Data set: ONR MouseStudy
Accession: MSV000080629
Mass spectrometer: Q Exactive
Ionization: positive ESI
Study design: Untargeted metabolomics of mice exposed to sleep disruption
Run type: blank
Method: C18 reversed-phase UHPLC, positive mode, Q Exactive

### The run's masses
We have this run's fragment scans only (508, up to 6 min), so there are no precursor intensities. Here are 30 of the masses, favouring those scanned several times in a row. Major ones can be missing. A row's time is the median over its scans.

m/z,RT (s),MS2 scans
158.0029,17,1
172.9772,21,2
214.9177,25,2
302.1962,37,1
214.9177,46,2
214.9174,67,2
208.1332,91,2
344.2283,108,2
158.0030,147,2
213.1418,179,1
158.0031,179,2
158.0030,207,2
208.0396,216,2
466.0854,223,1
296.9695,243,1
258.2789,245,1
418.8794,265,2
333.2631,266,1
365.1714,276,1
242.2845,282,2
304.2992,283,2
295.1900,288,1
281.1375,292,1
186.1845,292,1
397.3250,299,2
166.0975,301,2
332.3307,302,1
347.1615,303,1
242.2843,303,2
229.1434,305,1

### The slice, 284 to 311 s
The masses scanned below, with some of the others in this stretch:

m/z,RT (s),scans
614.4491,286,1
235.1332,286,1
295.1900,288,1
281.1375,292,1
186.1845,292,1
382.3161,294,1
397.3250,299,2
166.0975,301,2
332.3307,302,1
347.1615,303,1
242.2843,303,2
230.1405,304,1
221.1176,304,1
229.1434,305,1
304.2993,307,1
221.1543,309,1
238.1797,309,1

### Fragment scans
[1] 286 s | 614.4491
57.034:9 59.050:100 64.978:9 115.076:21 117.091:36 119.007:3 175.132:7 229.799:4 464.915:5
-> Likely formula C30H60O11 ([M+NH4]+, ion C30H64NO11+). Confidence 0.95.
Ranked candidates for C30H60O11 [M+NH4]+: CC(O)COC(C)COC(C)COC(C)COC(C)COC(C)COC(C)COC(C)COC(C)COCC1CO1 (in silico) (16%); CC(CO)OCC(C)OCC(C)OCC(C)OCC(C)OCC(C)OCC(C)OCC(C)OCC(C)OCC1CO1 (in silico) (6%); something else (78%)
Assigned peaks: 57.034: C3H5O+; 59.050: C3H7O+; 115.076: C6H11O2+; 117.091: C6H13O2+; 175.132: C9H19O3+

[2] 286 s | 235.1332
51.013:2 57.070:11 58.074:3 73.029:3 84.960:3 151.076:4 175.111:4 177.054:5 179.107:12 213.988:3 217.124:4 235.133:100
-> The ion is C14H19O3+. Confidence 1.00.
Assigned peaks: 57.070: C4H9+; 73.029: C3H5O2+; 151.076: C9H11O2+ (C5H8O lost); 175.111: C12H15O+ (C2H4O2 lost); 177.054: C10H9O3+ (C4H10 lost); 179.107: C11H15O2+ (C3H4O lost); 235.133: precursor

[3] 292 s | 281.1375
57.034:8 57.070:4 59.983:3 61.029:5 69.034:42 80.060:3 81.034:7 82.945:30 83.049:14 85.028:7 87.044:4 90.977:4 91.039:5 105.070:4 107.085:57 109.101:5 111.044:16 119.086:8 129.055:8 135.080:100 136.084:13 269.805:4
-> The ion is C15H21O5+. Confidence 1.00.
Ranked candidates for C15H22O6 [M+H-H2O]+: Cc1ccc(C2OC(CO)C(O)C(C(O)CO)O2)cc1C (27%); Cc1ccc(C2OCC(O)C(C(O)C(O)CO)O2)cc1C (9%); Cc1ccc(C2OCC(O)C(C(O)C(O)CO)O2)c(C)c1 (7%); something else (57%)
Assigned peaks: 57.034: C3H5O+; 61.029: C2H5O2+; 69.034: C4H5O+; 81.034: C5H5O+; 83.049: C5H7O+; 85.028: C4H5O2+; 87.044: C4H7O2+; 91.039: C3H7O3+; 107.085: C8H11+; 109.101: C8H13+; 111.044: C6H7O2+; 119.086: C9H11+; 129.055: C6H9O3+; 135.080: C9H11O+

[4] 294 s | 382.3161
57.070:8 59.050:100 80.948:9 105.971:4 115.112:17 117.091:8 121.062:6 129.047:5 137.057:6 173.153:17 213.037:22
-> Likely formula C19H40O6 ([M+NH4]+, ion C19H44NO6+). Confidence 0.95.
Ranked candidates for C19H40O6 [M+NH4]+: 5,8,11,14-tetramethyl-4,7,10,13,16-pentaoxaicosan-2-ol, CCCCOCC(C)OCC(C)OCC(C)OCC(C)OCC(C)O (21%); CCCCOC(C)COC(C)COC(C)COC(C)COC(C)CO (10%); CC(C)COC(C)COC(C)COC(C)COC(C)COC(C)CO (6%); something else (63%)
Assigned peaks: 57.070: C4H9+; 59.050: C3H7O+; 115.112: C7H15O+; 117.091: C6H13O2+; 173.153: C10H21O2+

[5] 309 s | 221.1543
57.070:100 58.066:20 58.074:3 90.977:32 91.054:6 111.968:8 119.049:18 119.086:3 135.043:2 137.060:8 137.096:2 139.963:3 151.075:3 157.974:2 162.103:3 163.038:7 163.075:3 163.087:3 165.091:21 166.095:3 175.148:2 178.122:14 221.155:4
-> [M+H]+ of C14H20O2, probably 2,6-Di-tert-butyl-1,4-benzoquinone, CC(C)(C)C1=CC(=O)C=C(C(C)(C)C)C1=O. Confidence 0.82.
Ranked candidates for C14H20O2 [M+H]+: 2,6-Di-tert-butyl-1,4-benzoquinone, CC(C)(C)C1=CC(=O)C=C(C(C)(C)C)C1=O (82%); CC(C)(C)C1=CC(=O)C(C(C)(C)C)=CC1=O (7%); something else (11%)
Assigned peaks: 57.070: C4H9+; 91.054: C7H7+; 119.049: C8H7O+; 137.060: C8H9O2+ (C6H12 lost); 165.091: C10H13O2+ (C4H8 lost); 221.155: precursor

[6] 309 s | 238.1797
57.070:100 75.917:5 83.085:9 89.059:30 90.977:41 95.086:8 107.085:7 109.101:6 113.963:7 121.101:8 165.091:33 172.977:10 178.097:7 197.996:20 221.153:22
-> Comes out with scan 5, and the two masses fit one molecule, C14H20O2, as [M+H]+ there and [M+NH4]+ here. So this ion is probably C14H24NO2+.
Assigned peaks: 57.070: C4H9+; 83.085: C6H11+; 95.086: C7H11+; 107.085: C8H11+; 109.101: C8H13+; 121.101: C9H13+; 165.091: C10H13O2+ (C4H11N lost); 221.153: C14H21O2+ (NH3 lost)

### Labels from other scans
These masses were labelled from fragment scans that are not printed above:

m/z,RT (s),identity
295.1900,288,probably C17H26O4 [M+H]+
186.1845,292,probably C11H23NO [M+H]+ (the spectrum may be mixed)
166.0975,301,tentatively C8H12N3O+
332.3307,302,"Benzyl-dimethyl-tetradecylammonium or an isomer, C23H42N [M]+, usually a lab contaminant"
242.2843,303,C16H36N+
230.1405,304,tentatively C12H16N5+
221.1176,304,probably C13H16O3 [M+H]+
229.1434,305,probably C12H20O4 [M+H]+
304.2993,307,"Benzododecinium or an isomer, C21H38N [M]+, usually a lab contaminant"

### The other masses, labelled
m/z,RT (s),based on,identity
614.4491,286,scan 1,probably C30H60O11 [M+NH4]+
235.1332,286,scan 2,C14H19O3+
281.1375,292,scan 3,C15H21O5+
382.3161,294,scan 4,probably C19H40O6 [M+NH4]+
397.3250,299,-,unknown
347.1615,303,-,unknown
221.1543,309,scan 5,"likely 2,6-Di-tert-butyl-1,4-benzoquinone, C14H20O2 [M+H]+, usually a lab contaminant"
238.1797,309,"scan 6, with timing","probably [M+NH4]+ of the molecule that gives 221.1543 (likely 2,6-Di-tert-butyl-1,4-benzoquinone), usually a lab contaminant"

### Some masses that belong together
- At 309 s, 2 masses probably come from one molecule, likely 2,6-Di-tert-butyl-1,4-benzoquinone (C14H20O2), usually a lab contaminant: 221.1543 [M+H]+ and 238.1797 [M+NH4]+.